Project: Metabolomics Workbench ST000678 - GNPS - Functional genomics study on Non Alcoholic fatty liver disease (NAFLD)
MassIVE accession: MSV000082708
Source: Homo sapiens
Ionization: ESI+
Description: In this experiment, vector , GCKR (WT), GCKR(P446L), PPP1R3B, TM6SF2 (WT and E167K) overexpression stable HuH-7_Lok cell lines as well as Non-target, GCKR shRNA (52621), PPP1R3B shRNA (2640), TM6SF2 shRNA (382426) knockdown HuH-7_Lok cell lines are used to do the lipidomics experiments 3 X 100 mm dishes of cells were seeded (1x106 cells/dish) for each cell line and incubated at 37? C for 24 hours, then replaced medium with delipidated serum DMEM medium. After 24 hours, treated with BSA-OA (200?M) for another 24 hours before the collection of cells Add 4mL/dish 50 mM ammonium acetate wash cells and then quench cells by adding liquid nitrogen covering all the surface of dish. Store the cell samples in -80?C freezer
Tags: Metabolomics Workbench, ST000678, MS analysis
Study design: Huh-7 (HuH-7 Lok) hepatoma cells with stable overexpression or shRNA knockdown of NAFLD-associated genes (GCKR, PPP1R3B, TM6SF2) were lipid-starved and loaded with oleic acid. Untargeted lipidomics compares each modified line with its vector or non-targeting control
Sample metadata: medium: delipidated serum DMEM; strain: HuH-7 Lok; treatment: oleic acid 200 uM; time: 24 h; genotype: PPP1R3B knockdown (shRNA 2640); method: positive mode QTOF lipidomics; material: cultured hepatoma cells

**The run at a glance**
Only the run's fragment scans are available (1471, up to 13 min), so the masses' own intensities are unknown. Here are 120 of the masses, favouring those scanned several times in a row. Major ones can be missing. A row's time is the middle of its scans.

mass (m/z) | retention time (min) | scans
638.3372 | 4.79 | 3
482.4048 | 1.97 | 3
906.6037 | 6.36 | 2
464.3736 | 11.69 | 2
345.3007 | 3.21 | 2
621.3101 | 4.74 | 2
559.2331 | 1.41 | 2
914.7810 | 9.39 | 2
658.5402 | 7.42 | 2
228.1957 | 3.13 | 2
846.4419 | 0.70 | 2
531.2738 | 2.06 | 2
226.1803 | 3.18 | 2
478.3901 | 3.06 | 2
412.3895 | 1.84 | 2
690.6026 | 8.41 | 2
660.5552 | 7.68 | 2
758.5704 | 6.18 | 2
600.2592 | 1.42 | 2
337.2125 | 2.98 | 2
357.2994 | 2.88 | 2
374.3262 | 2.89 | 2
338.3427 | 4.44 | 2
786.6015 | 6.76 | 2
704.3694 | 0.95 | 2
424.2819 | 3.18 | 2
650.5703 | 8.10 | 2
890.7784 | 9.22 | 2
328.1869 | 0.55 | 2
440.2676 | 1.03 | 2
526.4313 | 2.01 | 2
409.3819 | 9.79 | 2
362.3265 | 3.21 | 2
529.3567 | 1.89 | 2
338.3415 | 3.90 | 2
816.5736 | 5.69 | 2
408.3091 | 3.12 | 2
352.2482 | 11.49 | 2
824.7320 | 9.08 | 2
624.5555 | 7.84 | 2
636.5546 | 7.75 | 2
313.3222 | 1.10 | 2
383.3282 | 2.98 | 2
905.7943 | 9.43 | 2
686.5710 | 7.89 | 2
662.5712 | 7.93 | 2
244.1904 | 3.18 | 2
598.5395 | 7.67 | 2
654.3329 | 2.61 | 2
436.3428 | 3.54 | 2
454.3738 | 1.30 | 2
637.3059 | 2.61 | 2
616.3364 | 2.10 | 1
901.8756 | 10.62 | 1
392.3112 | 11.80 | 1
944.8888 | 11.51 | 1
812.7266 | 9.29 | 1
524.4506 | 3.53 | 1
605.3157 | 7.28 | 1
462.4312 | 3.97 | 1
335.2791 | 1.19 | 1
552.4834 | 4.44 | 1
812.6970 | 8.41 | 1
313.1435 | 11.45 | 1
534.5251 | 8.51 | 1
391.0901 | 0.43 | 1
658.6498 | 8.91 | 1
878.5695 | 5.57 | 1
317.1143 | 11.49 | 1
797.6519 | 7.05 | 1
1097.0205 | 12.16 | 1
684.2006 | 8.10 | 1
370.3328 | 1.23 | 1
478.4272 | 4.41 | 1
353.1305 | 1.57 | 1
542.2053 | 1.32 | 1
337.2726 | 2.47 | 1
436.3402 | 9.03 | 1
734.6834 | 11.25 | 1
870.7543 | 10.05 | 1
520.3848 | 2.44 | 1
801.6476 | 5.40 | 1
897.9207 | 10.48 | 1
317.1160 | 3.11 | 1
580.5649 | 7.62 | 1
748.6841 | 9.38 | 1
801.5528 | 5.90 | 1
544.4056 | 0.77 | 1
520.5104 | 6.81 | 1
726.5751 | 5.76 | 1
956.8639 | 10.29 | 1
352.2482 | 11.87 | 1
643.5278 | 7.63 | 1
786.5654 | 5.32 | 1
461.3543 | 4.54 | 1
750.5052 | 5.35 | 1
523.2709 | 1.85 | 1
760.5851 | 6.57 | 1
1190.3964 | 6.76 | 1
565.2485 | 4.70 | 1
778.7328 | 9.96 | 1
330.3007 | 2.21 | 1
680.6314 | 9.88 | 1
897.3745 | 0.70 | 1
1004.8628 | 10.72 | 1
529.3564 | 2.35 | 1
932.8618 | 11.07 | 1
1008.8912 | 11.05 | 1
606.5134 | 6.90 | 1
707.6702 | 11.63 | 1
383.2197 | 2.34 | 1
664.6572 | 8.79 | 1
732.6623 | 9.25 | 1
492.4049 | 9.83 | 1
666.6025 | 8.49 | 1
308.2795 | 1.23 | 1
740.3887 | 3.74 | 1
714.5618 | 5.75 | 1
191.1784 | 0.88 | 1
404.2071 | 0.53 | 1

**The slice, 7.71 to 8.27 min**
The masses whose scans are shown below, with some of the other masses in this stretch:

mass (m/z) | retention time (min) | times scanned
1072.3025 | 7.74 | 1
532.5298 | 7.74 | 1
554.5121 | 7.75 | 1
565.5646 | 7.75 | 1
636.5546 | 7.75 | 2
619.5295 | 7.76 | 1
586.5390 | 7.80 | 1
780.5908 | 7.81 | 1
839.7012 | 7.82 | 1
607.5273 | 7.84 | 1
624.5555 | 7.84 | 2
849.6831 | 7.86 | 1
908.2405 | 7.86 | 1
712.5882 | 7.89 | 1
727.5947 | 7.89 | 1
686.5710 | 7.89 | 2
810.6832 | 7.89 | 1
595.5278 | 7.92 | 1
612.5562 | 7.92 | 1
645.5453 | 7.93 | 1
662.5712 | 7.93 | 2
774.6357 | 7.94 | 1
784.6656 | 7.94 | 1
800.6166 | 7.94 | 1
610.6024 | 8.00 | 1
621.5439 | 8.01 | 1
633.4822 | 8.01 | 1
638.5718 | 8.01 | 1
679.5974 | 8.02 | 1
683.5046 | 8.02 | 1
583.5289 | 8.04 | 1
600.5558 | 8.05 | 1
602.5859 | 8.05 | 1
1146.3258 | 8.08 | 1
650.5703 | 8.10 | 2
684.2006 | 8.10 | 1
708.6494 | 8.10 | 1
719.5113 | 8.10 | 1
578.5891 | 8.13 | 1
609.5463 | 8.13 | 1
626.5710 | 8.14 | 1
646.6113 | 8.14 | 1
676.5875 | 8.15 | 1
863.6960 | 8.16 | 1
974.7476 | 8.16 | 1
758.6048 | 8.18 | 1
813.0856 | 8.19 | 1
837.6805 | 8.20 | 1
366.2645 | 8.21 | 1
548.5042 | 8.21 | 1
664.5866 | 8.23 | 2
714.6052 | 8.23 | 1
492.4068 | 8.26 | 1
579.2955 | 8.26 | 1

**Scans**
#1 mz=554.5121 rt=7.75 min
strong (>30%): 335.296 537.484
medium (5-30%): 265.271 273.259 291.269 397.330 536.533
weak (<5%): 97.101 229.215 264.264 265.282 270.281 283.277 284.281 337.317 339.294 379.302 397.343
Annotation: Candidate ion formulas, none certain: C34H68NO4+ 0.80. Top candidate: [M+NH4]+ of C34H64O4. Under C34H68NO4+: fragment formulas: 537.484 C34H65O4+, 397.330 C24H45O4+, 291.269 C20H35O+, 273.259 C20H33+. Losses from the precursor: NH3 to 537.484.

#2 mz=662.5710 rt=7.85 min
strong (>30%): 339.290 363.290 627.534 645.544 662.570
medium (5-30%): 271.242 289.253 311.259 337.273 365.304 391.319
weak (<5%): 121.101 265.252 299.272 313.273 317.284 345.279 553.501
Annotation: diacylglycerol; DG 18:1_20:3; C41H72O5; [M+NH4]+.
Assigned peaks:
271.242: C20H31+
289.253: C20H33O+
311.259: C19H35O3+
317.284: C22H37O+
337.273: C21H37O3+
339.290: C21H39O3+
363.290: C23H39O3+
365.304: C23H41O3+
391.319: C25H43O3+
627.534: C41H71O4+ loss of H2O + NH3
645.544: C41H73O5+ loss of NH3
662.570: precursor

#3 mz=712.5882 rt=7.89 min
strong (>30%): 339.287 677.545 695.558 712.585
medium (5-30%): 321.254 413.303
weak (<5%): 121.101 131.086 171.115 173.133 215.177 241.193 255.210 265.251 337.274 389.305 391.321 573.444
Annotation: The fragments point to diacylglycerol: DG 18:1_24:6, C45H74O5, [M+NH4]+. Chain lengths come from the fragments; sn-positions and double-bond positions are open.
Assigned peaks:
241.193: C18H25+
339.287: C21H39O3+
413.303: C27H41O3+
677.545: C45H73O4+ loss of H2O + NH3
695.558: C45H75O5+ loss of NH3
712.585: precursor

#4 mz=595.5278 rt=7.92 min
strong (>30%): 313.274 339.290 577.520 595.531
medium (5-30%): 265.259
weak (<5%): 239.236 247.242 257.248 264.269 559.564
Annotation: Ion formula probably C37H71O5+.
Assigned peaks:
313.274: C19H37O3+
339.290: C21H39O3+
577.520: C37H69O4+ loss of H2O
595.531: precursor

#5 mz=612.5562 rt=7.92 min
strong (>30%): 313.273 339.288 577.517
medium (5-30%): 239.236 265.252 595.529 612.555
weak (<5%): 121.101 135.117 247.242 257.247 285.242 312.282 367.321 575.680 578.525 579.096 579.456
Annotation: The fragments point to diacylglycerol: DG 16:0_18:1, C37H70O5, [M+NH4]+.
Assigned peaks:
239.236: C16H31O+
257.247: C16H33O2+
265.252: C18H33O+
313.273: C19H37O3+
339.288: C21H39O3+
577.517: C37H69O4+ loss of H2O + NH3
595.529: C37H71O5+ loss of NH3
612.555: precursor

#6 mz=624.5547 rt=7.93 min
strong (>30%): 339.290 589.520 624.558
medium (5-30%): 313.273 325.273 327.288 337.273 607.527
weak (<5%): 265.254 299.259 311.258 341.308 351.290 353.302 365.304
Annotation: Level 3: DG 35:2 | C38H70O5 | [M+NH4]+.
Assigned peaks:
299.259: C18H35O3+
313.273: C19H37O3+
325.273: C20H37O3+
327.288: C20H39O3+
337.273: C21H37O3+
339.290: C21H39O3+
351.290: C22H39O3+
589.520: C38H69O4+ loss of H2O + NH3
607.527: C38H71O5+ loss of NH3

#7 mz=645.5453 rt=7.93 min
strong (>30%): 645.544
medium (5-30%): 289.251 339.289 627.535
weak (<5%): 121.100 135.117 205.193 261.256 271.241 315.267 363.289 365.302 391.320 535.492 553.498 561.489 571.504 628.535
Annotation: Appears at about the same time as scan 2, and the two masses fit one molecule, C41H72O5, as [M+NH4]+ there and [M+H]+ here. So this ion is probably C41H73O5+.
Assigned peaks:
261.256: C19H33+
271.241: C20H31+
289.251: C20H33O+
339.289: C21H39O3+
363.289: C23H39O3+
553.498: C38H65O2+ loss of C3H8O3
627.535: C41H71O4+ loss of H2O
645.544: precursor

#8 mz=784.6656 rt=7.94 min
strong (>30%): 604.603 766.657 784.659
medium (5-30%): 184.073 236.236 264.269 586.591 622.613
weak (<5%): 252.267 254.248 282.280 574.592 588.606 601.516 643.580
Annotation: Ion C46H90NO8+, likely [M+H]+ of C46H89NO8; structure open. Class: Sphingolipids.
Assigned peaks:
236.236: C16H30N+
264.269: C18H34N+
586.591: C40H76NO+
604.603: C40H78NO2+
622.613: C40H80NO3+
766.657: C46H88NO7+ loss of H2O
784.659: precursor

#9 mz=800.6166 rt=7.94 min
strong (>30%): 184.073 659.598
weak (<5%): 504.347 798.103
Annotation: The ion is C45H87NO8P+. Class: Glycerophospholipids.
Assigned peaks:
184.073: C5H15NO4P+
659.598: C43H79O4+

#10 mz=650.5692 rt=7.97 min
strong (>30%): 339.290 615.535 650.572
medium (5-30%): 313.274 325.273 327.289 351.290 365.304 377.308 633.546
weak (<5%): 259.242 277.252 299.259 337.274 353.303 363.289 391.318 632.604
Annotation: [M+NH4]+ of DG 18:1_19:2, C40H72O5 (rule-based lipid annotation).
Assigned peaks:
313.274: C19H37O3+
325.273: C20H37O3+
327.289: C20H39O3+
339.290: C21H39O3+
351.290: C22H39O3+
365.304: C23H41O3+
615.535: C40H71O4+ loss of H2O + NH3
633.546: C40H73O5+ loss of NH3
650.572: precursor

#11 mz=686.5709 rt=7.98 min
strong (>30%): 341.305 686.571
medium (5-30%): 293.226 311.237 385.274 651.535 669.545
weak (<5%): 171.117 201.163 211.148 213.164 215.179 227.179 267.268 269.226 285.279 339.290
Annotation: The fragments point to diacylglycerol: DG 18:0_22:6, C43H72O5, [M+NH4]+.
Assigned peaks:
293.226: C22H29+
311.237: C22H31O+
341.305: C21H41O3+
385.274: C25H37O3+
651.535: C43H71O4+ loss of H2O + NH3
669.545: C43H73O5+ loss of NH3
686.571: precursor

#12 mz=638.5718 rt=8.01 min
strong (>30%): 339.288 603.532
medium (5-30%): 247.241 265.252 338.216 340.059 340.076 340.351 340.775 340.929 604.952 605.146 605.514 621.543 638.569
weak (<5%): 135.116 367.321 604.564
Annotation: DG 18:1_18:1, C39H72O5, [M+NH4]+; diacylglycerol by its class-specific fragments.
Assigned peaks:
135.116: C10H15+
247.241: C18H31+
265.252: C18H33O+
339.288: C21H39O3+
367.321: C23H43O3+
603.532: C39H71O4+ loss of H2O + NH3
621.543: C39H73O5+ loss of NH3
638.569: precursor

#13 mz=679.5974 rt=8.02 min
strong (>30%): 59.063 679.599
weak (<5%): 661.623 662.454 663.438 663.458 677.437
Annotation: The ion is C41H79N2O5+. This ion alone may not settle the call.

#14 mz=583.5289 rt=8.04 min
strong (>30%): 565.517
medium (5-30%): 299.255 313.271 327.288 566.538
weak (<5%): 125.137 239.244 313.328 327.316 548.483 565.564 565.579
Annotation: Ion formula probably C36H71O5+.
Assigned peaks:
327.288: C20H39O3+
565.517: C36H69O4+ loss of H2O

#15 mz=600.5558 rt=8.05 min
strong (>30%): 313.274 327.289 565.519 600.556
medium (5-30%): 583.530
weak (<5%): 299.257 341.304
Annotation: diacylglycerol; DG 16:0_17:0; C36H70O5; [M+NH4]+.
Assigned peaks:
313.274: C19H37O3+
327.289: C20H39O3+
565.519: C36H69O4+ loss of H2O + NH3
583.530: C36H71O5+ loss of NH3
600.556: precursor

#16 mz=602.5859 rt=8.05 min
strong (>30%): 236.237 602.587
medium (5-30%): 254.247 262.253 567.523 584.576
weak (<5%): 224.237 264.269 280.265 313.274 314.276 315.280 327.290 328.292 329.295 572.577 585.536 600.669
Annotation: The ion is C40H76NO2+. Class: Sphingolipids.
Assigned peaks:
224.237: C15H30N+
236.237: C16H30N+
254.247: C16H32NO+
262.253: C18H32N+
264.269: C18H34N+
572.577: C39H74NO+ loss of CH2O
584.576: C40H74NO+ loss of H2O
602.587: precursor

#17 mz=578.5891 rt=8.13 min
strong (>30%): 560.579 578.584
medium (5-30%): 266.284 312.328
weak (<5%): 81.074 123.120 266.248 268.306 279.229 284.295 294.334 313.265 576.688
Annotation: The ion is C38H76NO2+.
Assigned peaks:
266.248: C17H32NO+
266.284: C18H36N+
284.295: C18H38NO+
560.579: C38H74NO+ loss of H2O
578.584: precursor

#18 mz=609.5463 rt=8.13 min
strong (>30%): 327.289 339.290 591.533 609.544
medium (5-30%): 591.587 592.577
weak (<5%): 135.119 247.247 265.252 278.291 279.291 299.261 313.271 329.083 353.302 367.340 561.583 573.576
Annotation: Ion C38H73O5+, likely [M+H]+ of C38H72O5; structure open. Class: Glycerolipids.
Assigned peaks:
327.289: C20H39O3+
339.290: C21H39O3+
591.533: C38H71O4+ loss of H2O
609.544: precursor

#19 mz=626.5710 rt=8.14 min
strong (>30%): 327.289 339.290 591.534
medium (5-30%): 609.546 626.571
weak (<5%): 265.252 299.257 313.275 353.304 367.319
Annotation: Elutes with scan 18, and the two masses fit one molecule, C38H72O5, as [M+H]+ there and [M+NH4]+ here. Level 3: DG 17:0_18:1 | C38H72O5 | [M+NH4]+.
Assigned peaks:
327.289: C20H39O3+
339.290: C21H39O3+
591.534: C38H71O4+ loss of H2O + NH3
609.546: C38H73O5+ loss of NH3
626.571: precursor

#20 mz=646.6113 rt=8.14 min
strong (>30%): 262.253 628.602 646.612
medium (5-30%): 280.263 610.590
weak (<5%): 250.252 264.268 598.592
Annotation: Ion C42H80NO3+, likely [M+H]+ of C42H79NO3; structure open. Class: Sphingolipids.
Assigned peaks:
262.253: C18H32N+
264.268: C18H34N+
280.263: C18H34NO+
610.590: C42H76NO+ loss of 2 H2O
628.602: C42H78NO2+ loss of H2O
646.612: precursor

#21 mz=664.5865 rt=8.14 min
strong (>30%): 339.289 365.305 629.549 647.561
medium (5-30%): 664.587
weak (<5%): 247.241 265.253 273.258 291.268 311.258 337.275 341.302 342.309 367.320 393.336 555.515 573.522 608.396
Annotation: The fragments point to diacylglycerol: DG 18:1_20:2, C41H74O5, [M+NH4]+. Chain lengths come from the fragments; sn-positions and double-bond positions are open.
Assigned peaks:
291.268: C20H35O+
339.289: C21H39O3+
365.305: C23H41O3+
367.320: C23H43O3+
629.549: C41H73O4+ loss of H2O + NH3
647.561: C41H75O5+ loss of NH3
664.587: precursor

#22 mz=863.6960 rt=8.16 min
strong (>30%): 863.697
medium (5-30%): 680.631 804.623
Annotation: Ion C49H97N2NaO6P+, likely [M+Na]+ of C49H97N2O6P; structure open. Class: Sphingolipids.
Assigned peaks:
804.623: C46H88NNaO6P+ loss of C3H9N
863.697: precursor

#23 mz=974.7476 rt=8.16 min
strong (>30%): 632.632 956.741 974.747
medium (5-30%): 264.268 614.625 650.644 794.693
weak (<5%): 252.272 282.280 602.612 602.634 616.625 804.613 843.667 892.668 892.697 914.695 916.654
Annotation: Ion C54H104NO13+, likely [M+H]+ of C54H103NO13; structure open. Class: Sphingolipids.
Assigned peaks:
264.268: C18H34N+
614.625: C42H80NO+
632.632: C42H82NO2+
650.644: C42H84NO3+
956.741: C54H102NO12+ loss of H2O
974.747: precursor

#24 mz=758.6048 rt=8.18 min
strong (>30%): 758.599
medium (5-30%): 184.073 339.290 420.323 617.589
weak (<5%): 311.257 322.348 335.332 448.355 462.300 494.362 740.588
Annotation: The ion is C43H85NO7P+. Class: Glycerophospholipids.
Assigned peaks:
184.073: C5H15NO4P+
311.257: C19H35O3+
335.332: C23H43O+
339.290: C21H39O3+
420.323: C22H47NO4P+
448.355: C24H51NO4P+
462.300: C23H45NO6P+
617.589: C41H77O3+
758.599: precursor

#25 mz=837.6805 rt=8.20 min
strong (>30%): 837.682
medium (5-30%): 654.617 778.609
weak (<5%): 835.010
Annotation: [M+Na]+ of SM 42:1;O2, C47H95N2O6P.
Assigned peaks:
778.609: C44H86NNaO6P+ loss of C3H9N
837.682: precursor

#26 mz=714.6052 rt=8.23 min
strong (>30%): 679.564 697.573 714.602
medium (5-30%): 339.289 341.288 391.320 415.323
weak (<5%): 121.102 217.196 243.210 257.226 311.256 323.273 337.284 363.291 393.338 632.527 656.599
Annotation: [M+NH4]+ of DG 42:6, C45H76O5 (rule-based lipid annotation).
Assigned peaks:
323.273: C24H35+
339.289: C21H39O3+
391.320: C25H43O3+
415.323: C27H43O3+
679.564: C45H75O4+ loss of H2O + NH3
697.573: C45H77O5+ loss of NH3
714.602: precursor

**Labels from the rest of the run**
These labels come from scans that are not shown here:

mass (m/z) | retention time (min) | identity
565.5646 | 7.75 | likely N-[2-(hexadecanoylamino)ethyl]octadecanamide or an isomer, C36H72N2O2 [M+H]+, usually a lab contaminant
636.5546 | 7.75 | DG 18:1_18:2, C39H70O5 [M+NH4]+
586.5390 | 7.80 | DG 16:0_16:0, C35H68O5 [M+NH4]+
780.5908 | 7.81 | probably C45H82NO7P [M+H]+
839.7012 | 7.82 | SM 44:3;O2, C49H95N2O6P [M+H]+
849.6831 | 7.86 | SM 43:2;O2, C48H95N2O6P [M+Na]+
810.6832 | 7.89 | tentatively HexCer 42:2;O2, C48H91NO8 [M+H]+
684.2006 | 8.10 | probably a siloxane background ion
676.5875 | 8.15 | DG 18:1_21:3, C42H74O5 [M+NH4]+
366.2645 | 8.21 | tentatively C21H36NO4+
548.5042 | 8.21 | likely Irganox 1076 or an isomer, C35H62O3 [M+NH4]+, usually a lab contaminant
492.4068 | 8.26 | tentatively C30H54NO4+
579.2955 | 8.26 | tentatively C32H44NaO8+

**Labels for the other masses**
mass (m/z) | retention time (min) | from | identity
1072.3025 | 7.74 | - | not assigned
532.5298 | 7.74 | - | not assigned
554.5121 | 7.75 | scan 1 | not assigned
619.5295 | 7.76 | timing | probably [M+H]+ of the molecule that gives 636.5546 (DG 18:1_18:2)
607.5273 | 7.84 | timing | probably [M+H]+ of the molecule that gives 624.5555 (DG 35:2)
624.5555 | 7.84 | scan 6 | DG 35:2, C38H70O5 [M+NH4]+
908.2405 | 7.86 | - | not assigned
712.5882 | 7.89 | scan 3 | DG 18:1_24:6, C45H74O5 [M+NH4]+
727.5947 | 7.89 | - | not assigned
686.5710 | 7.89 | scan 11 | DG 18:0_22:6, C43H72O5 [M+NH4]+
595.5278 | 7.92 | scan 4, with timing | probably [M+H]+ of the molecule that gives 612.5562 (DG 16:0_18:1)
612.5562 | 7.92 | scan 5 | DG 16:0_18:1, C37H70O5 [M+NH4]+
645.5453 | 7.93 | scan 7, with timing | probably [M+H]+ of the molecule that gives 662.5712 (DG 18:1_20:3)
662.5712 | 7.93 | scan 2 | DG 18:1_20:3, C41H72O5 [M+NH4]+
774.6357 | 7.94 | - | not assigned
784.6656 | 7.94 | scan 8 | probably C46H89NO8 [M+H]+
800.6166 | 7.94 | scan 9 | C45H87NO8P+
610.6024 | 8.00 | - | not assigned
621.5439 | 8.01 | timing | probably [M+H]+ of the molecule that gives 638.5718 (DG 18:1_18:1)
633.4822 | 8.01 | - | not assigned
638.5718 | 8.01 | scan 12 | DG 18:1_18:1, C39H72O5 [M+NH4]+
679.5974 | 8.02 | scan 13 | probably C41H79N2O5+
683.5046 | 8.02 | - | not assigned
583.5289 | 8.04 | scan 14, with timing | probably [M+H]+ of the molecule that gives 600.5558 (DG 16:0_17:0)
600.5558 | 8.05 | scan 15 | DG 16:0_17:0, C36H70O5 [M+NH4]+
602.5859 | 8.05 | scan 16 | C40H76NO2+
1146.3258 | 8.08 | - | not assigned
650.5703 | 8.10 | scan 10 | DG 18:1_19:2, C40H72O5 [M+NH4]+
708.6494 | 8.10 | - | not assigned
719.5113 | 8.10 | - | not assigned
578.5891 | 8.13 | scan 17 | C38H76NO2+
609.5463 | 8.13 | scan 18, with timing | probably [M+H]+ of the molecule that gives 626.5710 (DG 17:0_18:1)
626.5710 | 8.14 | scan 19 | DG 17:0_18:1, C38H72O5 [M+NH4]+
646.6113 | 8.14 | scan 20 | probably C42H79NO3 [M+H]+
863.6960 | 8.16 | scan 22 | probably C49H97N2O6P [M+Na]+
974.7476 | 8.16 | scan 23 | probably C54H103NO13 [M+H]+
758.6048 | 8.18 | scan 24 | C43H85NO7P+
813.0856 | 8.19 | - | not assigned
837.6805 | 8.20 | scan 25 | SM 42:1;O2, C47H95N2O6P [M+Na]+
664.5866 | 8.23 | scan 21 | DG 18:1_20:2, C41H74O5 [M+NH4]+
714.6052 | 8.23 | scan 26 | DG 42:6, C45H76O5 [M+NH4]+

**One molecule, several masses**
- At 7.75 min, 2 masses probably come from one molecule, DG 18:1_18:2 (C39H70O5): 636.5546 [M+NH4]+ and 619.5295 [M+H]+.
- At 7.84 min, 2 masses probably come from one molecule, DG 35:2 (C38H70O5): 624.5555 [M+NH4]+ and 607.5273 [M+H]+.
- At 7.92 min, 2 masses probably come from one molecule, DG 16:0_18:1 (C37H70O5): 612.5562 [M+NH4]+ and 595.5278 [M+H]+.
- At 7.93 min, 2 masses probably come from one molecule, DG 18:1_20:3 (C41H72O5): 662.5712 [M+NH4]+ and 645.5453 [M+H]+.
- At 8.01 min, 2 masses probably come from one molecule, DG 18:1_18:1 (C39H72O5): 638.5718 [M+NH4]+ and 621.5439 [M+H]+.
- At 8.05 min, 2 masses probably come from one molecule, DG 16:0_17:0 (C36H70O5): 600.5558 [M+NH4]+ and 583.5289 [M+H]+.
- At 8.14 min, 2 masses probably come from one molecule, DG 17:0_18:1 (C38H72O5): 626.5710 [M+NH4]+ and 609.5463 [M+H]+.